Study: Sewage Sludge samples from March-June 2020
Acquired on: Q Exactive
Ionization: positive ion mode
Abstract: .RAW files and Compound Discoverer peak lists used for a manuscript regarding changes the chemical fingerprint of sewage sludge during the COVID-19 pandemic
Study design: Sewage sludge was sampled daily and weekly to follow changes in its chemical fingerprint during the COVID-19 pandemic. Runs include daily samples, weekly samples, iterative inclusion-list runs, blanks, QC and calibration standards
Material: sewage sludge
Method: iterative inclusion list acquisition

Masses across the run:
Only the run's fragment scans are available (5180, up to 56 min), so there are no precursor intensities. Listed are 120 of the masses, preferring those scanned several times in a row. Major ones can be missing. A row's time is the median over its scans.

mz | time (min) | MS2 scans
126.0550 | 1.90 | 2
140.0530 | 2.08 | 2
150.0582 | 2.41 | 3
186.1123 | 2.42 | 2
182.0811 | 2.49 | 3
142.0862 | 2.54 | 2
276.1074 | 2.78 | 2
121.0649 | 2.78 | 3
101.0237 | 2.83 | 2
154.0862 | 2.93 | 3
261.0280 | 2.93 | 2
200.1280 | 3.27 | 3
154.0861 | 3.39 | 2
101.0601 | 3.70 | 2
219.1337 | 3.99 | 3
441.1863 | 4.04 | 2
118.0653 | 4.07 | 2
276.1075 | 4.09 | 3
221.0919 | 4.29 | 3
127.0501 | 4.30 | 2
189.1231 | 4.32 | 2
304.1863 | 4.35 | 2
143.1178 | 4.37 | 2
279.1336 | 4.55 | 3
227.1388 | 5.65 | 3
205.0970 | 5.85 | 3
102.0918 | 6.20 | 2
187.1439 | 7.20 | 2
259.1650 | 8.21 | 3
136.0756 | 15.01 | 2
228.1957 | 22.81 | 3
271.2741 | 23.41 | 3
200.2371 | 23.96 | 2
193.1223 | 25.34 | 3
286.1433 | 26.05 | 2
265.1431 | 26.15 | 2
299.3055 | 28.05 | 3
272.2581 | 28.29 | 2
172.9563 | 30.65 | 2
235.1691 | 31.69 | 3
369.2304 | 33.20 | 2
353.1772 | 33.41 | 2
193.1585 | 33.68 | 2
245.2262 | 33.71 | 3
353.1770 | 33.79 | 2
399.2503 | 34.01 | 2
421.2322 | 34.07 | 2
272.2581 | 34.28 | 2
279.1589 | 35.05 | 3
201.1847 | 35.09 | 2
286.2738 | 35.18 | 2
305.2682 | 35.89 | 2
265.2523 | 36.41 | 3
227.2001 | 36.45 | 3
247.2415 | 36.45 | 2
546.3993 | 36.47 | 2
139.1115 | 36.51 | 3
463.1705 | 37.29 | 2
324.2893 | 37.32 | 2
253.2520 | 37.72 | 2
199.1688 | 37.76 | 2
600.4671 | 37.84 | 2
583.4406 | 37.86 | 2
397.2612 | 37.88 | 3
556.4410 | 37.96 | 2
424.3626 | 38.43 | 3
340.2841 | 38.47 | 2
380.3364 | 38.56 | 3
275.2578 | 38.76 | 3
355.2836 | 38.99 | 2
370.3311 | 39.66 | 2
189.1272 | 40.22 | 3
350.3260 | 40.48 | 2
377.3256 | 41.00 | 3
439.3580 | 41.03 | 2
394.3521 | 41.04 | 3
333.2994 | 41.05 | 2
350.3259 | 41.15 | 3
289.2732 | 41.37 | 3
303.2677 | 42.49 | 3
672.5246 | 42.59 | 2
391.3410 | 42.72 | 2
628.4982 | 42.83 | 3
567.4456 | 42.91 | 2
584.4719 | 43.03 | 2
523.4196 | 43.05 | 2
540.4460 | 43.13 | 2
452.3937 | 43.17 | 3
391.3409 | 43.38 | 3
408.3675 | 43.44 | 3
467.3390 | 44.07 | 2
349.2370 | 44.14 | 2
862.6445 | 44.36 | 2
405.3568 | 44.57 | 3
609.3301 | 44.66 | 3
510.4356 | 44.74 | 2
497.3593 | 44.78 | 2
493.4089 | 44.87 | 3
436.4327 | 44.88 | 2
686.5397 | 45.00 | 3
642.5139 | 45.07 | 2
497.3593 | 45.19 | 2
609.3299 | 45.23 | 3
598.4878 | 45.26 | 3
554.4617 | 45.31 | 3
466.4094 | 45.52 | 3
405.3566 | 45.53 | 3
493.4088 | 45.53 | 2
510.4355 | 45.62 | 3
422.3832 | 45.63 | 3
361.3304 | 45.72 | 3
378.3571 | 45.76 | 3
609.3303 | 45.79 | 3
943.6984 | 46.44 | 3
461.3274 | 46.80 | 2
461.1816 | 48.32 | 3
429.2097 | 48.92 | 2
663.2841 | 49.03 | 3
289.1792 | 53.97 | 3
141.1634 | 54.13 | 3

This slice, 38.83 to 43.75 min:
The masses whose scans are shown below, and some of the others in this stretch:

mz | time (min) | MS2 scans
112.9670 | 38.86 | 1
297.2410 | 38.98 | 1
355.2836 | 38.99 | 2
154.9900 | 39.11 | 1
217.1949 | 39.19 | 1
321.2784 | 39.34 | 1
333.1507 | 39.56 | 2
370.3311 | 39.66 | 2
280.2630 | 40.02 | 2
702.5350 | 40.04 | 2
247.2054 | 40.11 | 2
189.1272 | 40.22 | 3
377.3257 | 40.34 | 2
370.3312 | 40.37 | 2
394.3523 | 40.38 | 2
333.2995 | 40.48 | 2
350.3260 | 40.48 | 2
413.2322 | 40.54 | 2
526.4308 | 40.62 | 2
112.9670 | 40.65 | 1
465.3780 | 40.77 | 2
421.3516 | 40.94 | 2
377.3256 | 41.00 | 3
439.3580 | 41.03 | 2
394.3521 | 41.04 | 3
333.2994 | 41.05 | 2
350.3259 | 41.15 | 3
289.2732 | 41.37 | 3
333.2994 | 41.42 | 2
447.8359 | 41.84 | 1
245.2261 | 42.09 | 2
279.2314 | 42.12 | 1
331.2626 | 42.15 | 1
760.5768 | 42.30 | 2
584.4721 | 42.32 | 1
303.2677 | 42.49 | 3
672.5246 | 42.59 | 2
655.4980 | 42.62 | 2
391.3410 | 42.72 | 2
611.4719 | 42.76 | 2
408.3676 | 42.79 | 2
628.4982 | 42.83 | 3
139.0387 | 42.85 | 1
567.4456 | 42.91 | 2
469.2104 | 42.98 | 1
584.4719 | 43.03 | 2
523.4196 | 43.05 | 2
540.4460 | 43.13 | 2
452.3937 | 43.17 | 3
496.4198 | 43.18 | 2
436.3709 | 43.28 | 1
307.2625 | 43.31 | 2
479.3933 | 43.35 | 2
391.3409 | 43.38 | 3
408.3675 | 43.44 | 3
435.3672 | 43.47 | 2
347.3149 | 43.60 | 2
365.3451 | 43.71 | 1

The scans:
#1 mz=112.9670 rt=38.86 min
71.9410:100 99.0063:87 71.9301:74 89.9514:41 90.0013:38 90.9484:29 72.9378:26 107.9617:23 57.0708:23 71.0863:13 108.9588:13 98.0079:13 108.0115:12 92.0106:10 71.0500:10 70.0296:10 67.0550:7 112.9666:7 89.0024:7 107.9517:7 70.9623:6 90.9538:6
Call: Likely inorganic or metal-containing ion. Confidence 0.80.

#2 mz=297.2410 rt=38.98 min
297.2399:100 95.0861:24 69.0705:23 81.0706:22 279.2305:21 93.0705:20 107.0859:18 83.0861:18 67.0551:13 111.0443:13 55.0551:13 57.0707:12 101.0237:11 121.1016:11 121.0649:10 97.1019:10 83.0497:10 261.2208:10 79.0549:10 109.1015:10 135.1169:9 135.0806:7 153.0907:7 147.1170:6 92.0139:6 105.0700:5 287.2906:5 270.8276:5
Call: Level 3: C18H32O3 | [M+H]+ | FA 18:2;O or isomer.
Peaks:
  55.0551: C4H7+
  57.0707: C4H9+
  67.0551: C5H7+
  69.0705: C5H9+
  79.0549: C6H7+
  81.0706: C6H9+
  83.0497: C5H7O+
  83.0861: C6H11+
  93.0705: C7H9+
  95.0861: C7H11+
  97.1019: C7H13+
  105.0700: C8H9+
  107.0859: C8H11+ (C10H22O3 lost)
  109.1015: C8H13+ (C10H20O3 lost)
  121.1016: C9H13+ (C9H20O3 lost)
  135.0806: C9H11O+
  135.1169: C10H15+ (C8H18O3 lost)
  147.1170: C11H15+
  297.2399: precursor

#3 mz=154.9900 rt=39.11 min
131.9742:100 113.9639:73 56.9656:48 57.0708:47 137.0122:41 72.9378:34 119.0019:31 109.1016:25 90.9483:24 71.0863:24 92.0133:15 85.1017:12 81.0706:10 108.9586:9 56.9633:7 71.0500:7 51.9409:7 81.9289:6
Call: No confident formula. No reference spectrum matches.

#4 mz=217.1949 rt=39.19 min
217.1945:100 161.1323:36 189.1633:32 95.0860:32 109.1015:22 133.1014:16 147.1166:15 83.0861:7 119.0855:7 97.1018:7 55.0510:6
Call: The ion is C16H25+. Confidence 1.00.
Peaks:
  83.0861: C6H11+ (C10H14 lost)
  95.0860: C7H11+ (C9H14 lost)
  97.1018: C7H13+ (C9H12 lost)
  109.1015: C8H13+ (C8H12 lost)
  119.0855: C9H11+ (C7H14 lost)
  133.1014: C10H13+ (C6H12 lost)
  147.1166: C11H15+ (C5H10 lost)
  161.1323: C12H17+ (C4H8 lost)
  217.1945: precursor

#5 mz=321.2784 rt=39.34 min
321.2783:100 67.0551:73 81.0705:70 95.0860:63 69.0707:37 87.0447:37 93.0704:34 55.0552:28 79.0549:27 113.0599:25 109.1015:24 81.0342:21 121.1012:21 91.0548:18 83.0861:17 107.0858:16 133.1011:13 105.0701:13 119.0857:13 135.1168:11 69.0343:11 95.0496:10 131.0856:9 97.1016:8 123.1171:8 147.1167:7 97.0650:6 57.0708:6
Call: The ion is C21H37O2+. Confidence 1.00.
Peaks:
  55.0552: C4H7+
  57.0708: C4H9+
  67.0551: C5H7+
  69.0343: C4H5O+
  69.0707: C5H9+
  79.0549: C6H7+
  81.0342: C5H5O+
  81.0705: C6H9+
  83.0861: C6H11+
  87.0447: C4H7O2+
  91.0548: C7H7+
  93.0704: C7H9+
  95.0496: C6H7O+
  95.0860: C7H11+
  97.0650: C6H9O+
  97.1016: C7H13+
  105.0701: C8H9+
  107.0858: C8H11+
  109.1015: C8H13+
  113.0599: C6H9O2+
  119.0857: C9H11+
  121.1012: C9H13+
  123.1171: C9H15+ (C12H22O2 lost)
  131.0856: C10H11+
  133.1011: C10H13+ (C11H24O2 lost)
  135.1168: C10H15+ (C11H22O2 lost)
  147.1167: C11H15+ (C10H22O2 lost)
  321.2783: precursor

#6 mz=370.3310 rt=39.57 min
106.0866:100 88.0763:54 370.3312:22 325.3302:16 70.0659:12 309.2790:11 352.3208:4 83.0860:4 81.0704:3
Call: [M+H]+ of FA 18:1 amide of diethanolamine, C22H43NO3. Confidence 0.90.
Peaks:
  70.0659: C4H8N+
  88.0763: C4H10NO+
  106.0866: C4H12NO2+
  309.2790: C20H37O2+ (C2H7NO lost)
  370.3312: precursor

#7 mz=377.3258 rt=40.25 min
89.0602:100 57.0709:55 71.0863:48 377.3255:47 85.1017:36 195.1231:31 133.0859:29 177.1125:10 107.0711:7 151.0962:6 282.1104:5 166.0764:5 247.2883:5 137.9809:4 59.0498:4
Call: [M+H]+ of C21H44O5; a weak lead is 2-[2-[2-(2-tridecoxyethoxy)ethoxy]ethoxy]ethanol, CCCCCCCCCCCCCOCCOCCOCCOCCO or something close to it. Confidence 0.58. Class: Organooxygen compounds.
Peaks:
  57.0709: C4H9+
  71.0863: C5H11+
  85.1017: C6H13+
  107.0711: C4H11O3+
  151.0962: C6H15O4+
  195.1231: C8H19O5+ (C13H26 lost)
  377.3255: precursor

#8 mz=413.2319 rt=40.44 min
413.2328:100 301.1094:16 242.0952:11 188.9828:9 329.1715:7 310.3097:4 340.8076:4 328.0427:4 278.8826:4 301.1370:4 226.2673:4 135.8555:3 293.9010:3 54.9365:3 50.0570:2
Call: Ion formula probably C20H38NaO5S+. A better scan would help confirm this.

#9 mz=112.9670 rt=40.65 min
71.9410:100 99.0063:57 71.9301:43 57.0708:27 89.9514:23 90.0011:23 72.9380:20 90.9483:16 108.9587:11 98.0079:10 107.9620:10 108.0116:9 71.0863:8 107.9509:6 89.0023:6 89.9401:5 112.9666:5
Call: Likely inorganic or metal-containing ion. A better scan would help confirm this. Confidence 0.78.

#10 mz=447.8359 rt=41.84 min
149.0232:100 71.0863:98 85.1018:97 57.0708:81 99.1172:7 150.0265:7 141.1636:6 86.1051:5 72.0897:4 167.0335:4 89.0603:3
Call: Low-mass fragments fit 99.1172 C7H15+, 85.1018 C6H13+. No confident formula. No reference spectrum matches.

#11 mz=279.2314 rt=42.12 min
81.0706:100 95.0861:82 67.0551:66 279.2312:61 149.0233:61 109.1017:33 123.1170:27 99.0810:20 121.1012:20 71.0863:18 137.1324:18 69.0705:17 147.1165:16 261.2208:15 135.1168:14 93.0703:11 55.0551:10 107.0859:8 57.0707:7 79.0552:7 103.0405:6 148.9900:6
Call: A weak lead: FA 18:2;O, C18H32O3, [M+H-H2O]+. Confidence 0.54.
Peaks:
  55.0551: C4H7+
  57.0707: C4H9+
  67.0551: C5H7+
  69.0705: C5H9+
  71.0863: C5H11+
  79.0552: C6H7+
  81.0706: C6H9+ (C12H22O2 lost)
  93.0703: C7H9+ (C11H22O2 lost)
  95.0861: C7H11+ (C11H20O2 lost)
  99.0810: C6H11O+ (C12H20O lost)
  107.0859: C8H11+ (C10H20O2 lost)
  109.1017: C8H13+ (C10H18O2 lost)
  121.1012: C9H13+ (C9H18O2 lost)
  123.1170: C9H15+ (C9H16O2 lost)
  135.1168: C10H15+ (C8H16O2 lost)
  137.1324: C10H17+ (C8H14O2 lost)
  147.1165: C11H15+ (C7H16O2 lost)
  279.2312: precursor

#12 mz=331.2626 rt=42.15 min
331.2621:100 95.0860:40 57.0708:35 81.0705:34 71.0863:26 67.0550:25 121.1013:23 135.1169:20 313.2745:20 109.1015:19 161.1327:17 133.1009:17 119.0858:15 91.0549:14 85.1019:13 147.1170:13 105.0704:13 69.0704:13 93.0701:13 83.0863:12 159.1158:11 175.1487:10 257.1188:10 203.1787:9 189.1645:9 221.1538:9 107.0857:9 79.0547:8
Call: Low-mass fragments fit 161.1327 C12H17+, 147.1170 C11H15+, 135.1169 C10H15+, 121.1013 C9H13+, 119.0858 C9H11+, 109.1015 C8H13+, 107.0857 C8H11+, 105.0704 C8H9+, 95.0860 C7H11+, 93.0701 C7H9+, 91.0549 C7H7+, 85.1019 C6H13+, 81.0705 C6H9+, 79.0547 C6H7+, 69.0704 C5H9+. No confident formula. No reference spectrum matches.

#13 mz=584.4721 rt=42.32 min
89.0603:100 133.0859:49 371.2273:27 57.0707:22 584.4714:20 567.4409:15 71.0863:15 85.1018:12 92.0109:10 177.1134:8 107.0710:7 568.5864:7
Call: [M+NH4]+ of C30H62O9; a weak lead is CCCCCCCCCCCCCCOCCOCCOCCOCCOCCOCCOCCOCCO or something close to it. Confidence 0.52.
Chance of each structure for C30H62O9 [M+NH4]+:
  0.41 CCCCCCCCCCCCCCOCCOCCOCCOCCOCCOCCOCCOCCO
  0.59 none of these
Peaks:
  57.0707: C4H9+
  71.0863: C5H11+
  85.1018: C6H13+
  89.0603: C4H9O2+
  107.0710: C4H11O3+
  133.0859: C6H13O3+
  177.1134: C8H17O4+
  584.4714: precursor

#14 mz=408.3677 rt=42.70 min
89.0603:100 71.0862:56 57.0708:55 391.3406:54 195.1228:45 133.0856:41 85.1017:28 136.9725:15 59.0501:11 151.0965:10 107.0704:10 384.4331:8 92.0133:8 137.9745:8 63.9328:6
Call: [M+NH4]+ of C22H46O5; a weak lead is 2-[2-[2-(2-tetradecoxyethoxy)ethoxy]ethoxy]ethanol, CCCCCCCCCCCCCCOCCOCCOCCOCCO or something close to it. Confidence 0.68. Class: Organooxygen compounds.
Peaks:
  57.0708: C4H9+
  59.0501: C3H7O+
  71.0862: C5H11+
  85.1017: C6H13+
  107.0704: C4H11O3+
  151.0965: C6H15O4+
  195.1228: C8H19O5+

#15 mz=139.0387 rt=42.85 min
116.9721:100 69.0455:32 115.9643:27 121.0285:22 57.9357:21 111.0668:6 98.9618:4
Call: Ion formula probably C7H7O3+. Much of the strong signal is not assigned to this ion.

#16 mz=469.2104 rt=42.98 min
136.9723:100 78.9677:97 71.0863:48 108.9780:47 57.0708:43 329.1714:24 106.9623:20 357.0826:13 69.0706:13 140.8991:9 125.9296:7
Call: Low-mass fragments fit 71.0863 C5H11+, 69.0706 C5H9+. No confident formula. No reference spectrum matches.

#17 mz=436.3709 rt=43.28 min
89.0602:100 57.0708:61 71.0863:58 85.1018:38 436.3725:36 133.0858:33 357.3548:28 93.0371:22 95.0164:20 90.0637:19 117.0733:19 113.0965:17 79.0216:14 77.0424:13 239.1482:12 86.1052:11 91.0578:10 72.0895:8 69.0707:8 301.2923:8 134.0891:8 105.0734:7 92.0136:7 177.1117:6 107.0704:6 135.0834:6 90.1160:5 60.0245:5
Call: Likely formula C24H50O6 ([M+H]+, ion C24H51O6+). What was isolated is the M+1 isotope of that ion. Confidence 0.83.

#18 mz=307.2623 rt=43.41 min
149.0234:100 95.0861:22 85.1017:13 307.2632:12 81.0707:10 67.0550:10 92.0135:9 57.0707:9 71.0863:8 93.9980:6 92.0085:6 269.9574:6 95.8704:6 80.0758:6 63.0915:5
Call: The ion is C20H35O2+. A better scan would help confirm this. Much of the strong signal is not assigned to this ion.

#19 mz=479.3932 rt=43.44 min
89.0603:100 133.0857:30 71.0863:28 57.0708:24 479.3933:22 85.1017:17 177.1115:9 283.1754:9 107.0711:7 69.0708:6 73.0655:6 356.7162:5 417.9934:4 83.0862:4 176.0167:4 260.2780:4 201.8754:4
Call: [M+H]+ of C26H54O7; a weak lead is 3,6,9,12,15,18-Hexaoxadotriacontan-1-ol, CCCCCCCCCCCCCCOCCOCCOCCOCCOCCOCCO or something close to it. Confidence 0.66.
Peaks:
  57.0708: C4H9+
  69.0708: C5H9+
  71.0863: C5H11+
  73.0655: C4H9O+
  83.0862: C6H11+
  85.1017: C6H13+
  107.0711: C4H11O3+
  283.1754: C12H27O7+ (C14H28 lost)
  479.3933: precursor

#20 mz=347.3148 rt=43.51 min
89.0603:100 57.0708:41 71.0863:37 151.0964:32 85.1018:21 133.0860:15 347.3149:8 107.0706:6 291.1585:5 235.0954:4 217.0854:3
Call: [M+H]+ of C20H42O4; a weak lead is 2-[2-(2-tetradecoxyethoxy)ethoxy]ethanol, CCCCCCCCCCCCCCOCCOCCOCCO or something close to it. Confidence 0.59.
Peaks:
  57.0708: C4H9+
  71.0863: C5H11+
  85.1018: C6H13+
  107.0706: C4H11O3+
  151.0964: C6H15O4+ (C14H28 lost)
  347.3149: precursor

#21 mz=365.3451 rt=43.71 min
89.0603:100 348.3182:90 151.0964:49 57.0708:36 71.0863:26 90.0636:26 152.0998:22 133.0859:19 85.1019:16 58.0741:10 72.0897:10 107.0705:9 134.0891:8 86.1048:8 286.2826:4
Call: [M+NH4]+ of C20H42O4; a weak lead is 2-[2-(2-tetradecoxyethoxy)ethoxy]ethanol, CCCCCCCCCCCCCCOCCOCCOCCO or something close to it. What was isolated is the M+1 isotope of that ion. Confidence 0.50.

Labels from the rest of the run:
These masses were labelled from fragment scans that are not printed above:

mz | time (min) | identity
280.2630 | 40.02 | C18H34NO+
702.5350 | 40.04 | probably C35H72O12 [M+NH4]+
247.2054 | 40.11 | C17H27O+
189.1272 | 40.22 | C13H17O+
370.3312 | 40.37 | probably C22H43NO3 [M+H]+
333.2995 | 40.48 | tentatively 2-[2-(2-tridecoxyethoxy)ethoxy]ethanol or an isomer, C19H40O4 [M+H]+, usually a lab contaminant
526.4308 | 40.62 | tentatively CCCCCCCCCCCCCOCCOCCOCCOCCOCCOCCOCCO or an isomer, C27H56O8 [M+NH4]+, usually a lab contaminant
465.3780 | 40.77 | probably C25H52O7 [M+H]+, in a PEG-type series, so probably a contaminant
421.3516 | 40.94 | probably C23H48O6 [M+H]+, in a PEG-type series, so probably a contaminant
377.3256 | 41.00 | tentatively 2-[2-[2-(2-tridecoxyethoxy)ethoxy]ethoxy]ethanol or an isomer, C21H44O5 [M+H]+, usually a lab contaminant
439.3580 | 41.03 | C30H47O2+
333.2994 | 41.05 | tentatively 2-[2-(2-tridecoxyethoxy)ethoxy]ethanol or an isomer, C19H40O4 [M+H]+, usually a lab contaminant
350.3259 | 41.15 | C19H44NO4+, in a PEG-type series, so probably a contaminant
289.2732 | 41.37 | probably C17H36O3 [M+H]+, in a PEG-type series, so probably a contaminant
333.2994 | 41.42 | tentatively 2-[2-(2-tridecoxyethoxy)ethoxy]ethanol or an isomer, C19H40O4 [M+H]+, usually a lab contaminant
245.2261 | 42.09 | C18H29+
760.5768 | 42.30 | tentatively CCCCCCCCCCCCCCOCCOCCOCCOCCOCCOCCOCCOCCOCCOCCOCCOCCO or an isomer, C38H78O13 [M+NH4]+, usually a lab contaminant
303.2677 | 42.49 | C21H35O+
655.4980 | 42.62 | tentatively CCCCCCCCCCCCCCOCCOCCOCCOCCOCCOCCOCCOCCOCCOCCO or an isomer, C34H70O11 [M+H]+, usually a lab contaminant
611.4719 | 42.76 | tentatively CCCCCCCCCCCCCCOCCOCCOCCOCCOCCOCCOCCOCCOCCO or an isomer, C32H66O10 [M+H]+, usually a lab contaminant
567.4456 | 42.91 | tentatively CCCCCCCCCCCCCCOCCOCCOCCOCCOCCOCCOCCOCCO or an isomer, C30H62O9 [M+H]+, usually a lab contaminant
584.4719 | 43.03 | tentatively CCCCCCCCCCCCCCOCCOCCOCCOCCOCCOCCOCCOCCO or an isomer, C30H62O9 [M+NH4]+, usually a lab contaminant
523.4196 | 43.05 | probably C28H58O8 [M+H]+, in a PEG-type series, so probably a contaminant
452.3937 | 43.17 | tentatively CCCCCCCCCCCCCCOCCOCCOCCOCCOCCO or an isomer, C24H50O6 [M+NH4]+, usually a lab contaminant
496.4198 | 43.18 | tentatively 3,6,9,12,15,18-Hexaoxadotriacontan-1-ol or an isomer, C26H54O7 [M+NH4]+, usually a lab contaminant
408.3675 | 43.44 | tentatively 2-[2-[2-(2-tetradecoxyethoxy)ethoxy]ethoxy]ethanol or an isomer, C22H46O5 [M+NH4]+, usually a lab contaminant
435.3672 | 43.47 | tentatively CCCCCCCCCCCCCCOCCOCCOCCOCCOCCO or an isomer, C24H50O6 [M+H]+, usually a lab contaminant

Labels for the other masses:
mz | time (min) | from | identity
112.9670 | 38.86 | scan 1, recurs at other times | probably an inorganic or metal-containing ion (perhaps background, or a peak's tail)
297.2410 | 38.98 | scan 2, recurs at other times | tentatively FA 18:2;O or an isomer, C18H32O3 [M+H]+ (perhaps background, or a peak's tail)
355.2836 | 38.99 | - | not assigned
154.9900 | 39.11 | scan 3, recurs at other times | not assigned (perhaps background, or a peak's tail)
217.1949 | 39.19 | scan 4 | C16H25+
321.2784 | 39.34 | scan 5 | C21H37O2+
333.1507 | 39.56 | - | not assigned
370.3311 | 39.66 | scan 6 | FA 18:1 amide of diethanolamine, C22H43NO3 [M+H]+, usually a lab contaminant
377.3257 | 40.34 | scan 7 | tentatively 2-[2-[2-(2-tridecoxyethoxy)ethoxy]ethoxy]ethanol or an isomer, C21H44O5 [M+H]+, usually a lab contaminant
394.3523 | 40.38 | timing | probably [M+NH4]+ of the molecule that gives 377.3257 (C21H44O5), usually a lab contaminant
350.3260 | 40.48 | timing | probably [M+NH4]+ of the molecule that gives 333.2995 (tentatively 2-[2-(2-tridecoxyethoxy)ethoxy]ethanol or an isomer), usually a lab contaminant
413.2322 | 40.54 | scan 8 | tentatively C20H38NaO5S+
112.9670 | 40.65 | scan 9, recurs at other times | probably an inorganic or metal-containing ion (perhaps background, or a peak's tail)
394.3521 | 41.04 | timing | probably [M+NH4]+ of the molecule that gives 377.3256 (C21H44O5), usually a lab contaminant
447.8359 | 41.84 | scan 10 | not assigned
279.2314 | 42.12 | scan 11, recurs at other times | tentatively FA 18:2;O, C18H32O3 [M+H-H2O]+ (perhaps background, or a peak's tail)
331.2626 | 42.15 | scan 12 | not assigned
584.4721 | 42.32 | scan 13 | tentatively CCCCCCCCCCCCCCOCCOCCOCCOCCOCCOCCOCCOCCO or an isomer, C30H62O9 [M+NH4]+, usually a lab contaminant
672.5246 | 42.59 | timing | probably [M+NH4]+ of the molecule that gives 655.4980 (C34H70O11), usually a lab contaminant
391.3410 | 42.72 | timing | probably [M+H]+ of the molecule that gives 408.3676 (C22H46O5), usually a lab contaminant
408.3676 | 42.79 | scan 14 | tentatively 2-[2-[2-(2-tetradecoxyethoxy)ethoxy]ethoxy]ethanol or an isomer, C22H46O5 [M+NH4]+, usually a lab contaminant
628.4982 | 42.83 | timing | probably [M+NH4]+ of the molecule that gives 611.4719 (tentatively CCCCCCCCCCCCCCOCCOCCOCCOCCOCCOCCOCCOCCOCCO or an isomer), usually a lab contaminant
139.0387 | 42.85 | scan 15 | tentatively C7H7O3+ (the spectrum may be mixed)
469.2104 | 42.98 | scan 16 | not assigned
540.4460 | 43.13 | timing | probably [M+NH4]+ of the molecule that gives 523.4196 (C28H58O8), in a PEG-type series, so probably a contaminant
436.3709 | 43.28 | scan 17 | perhaps an isotope peak of C24H51O6+
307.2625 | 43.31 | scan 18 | probably C20H35O2+ (the spectrum may be mixed)
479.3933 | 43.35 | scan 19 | tentatively 3,6,9,12,15,18-Hexaoxadotriacontan-1-ol or an isomer, C26H54O7 [M+H]+, usually a lab contaminant
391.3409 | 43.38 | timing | probably [M+H]+ of the molecule that gives 408.3675 (C22H46O5), usually a lab contaminant
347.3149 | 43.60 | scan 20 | tentatively 2-[2-(2-tetradecoxyethoxy)ethoxy]ethanol or an isomer, C20H42O4 [M+H]+, usually a lab contaminant
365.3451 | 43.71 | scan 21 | perhaps an isotope peak of C20H46NO4+

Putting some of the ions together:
- At 40.34 min, 2 masses probably come from one molecule, tentatively 2-[2-[2-(2-tridecoxyethoxy)ethoxy]ethoxy]ethanol or an isomer (C21H44O5), usually a lab contaminant: 377.3257 [M+H]+ and 394.3523 [M+NH4]+.
- At 40.48 min, 2 masses probably come from one molecule, tentatively 2-[2-(2-tridecoxyethoxy)ethoxy]ethanol or an isomer (C19H40O4), usually a lab contaminant: 333.2995 [M+H]+ and 350.3260 [M+NH4]+.
- At 41.00 min, 2 masses probably come from one molecule, tentatively 2-[2-[2-(2-tridecoxyethoxy)ethoxy]ethoxy]ethanol or an isomer (C21H44O5), usually a lab contaminant: 377.3256 [M+H]+ and 394.3521 [M+NH4]+.
- At 42.62 min, 2 masses probably come from one molecule, tentatively CCCCCCCCCCCCCCOCCOCCOCCOCCOCCOCCOCCOCCOCCOCCO or an isomer (C34H70O11), usually a lab contaminant: 655.4980 [M+H]+ and 672.5246 [M+NH4]+.
- At 42.76 min, 2 masses probably come from one molecule, tentatively CCCCCCCCCCCCCCOCCOCCOCCOCCOCCOCCOCCOCCOCCO or an isomer (C32H66O10), usually a lab contaminant: 611.4719 [M+H]+ and 628.4982 [M+NH4]+.
- At 42.79 min, 2 masses probably come from one molecule, tentatively 2-[2-[2-(2-tetradecoxyethoxy)ethoxy]ethoxy]ethanol or an isomer (C22H46O5), usually a lab contaminant: 408.3676 [M+NH4]+ and 391.3410 [M+H]+.
- At 43.05 min, 2 masses probably come from one molecule, C28H58O8, in a PEG-type series, so probably a contaminant: 523.4196 [M+H]+ and 540.4460 [M+NH4]+.
- At 43.44 min, 2 masses probably come from one molecule, tentatively 2-[2-[2-(2-tetradecoxyethoxy)ethoxy]ethoxy]ethanol or an isomer (C22H46O5), usually a lab contaminant: 408.3675 [M+NH4]+ and 391.3409 [M+H]+.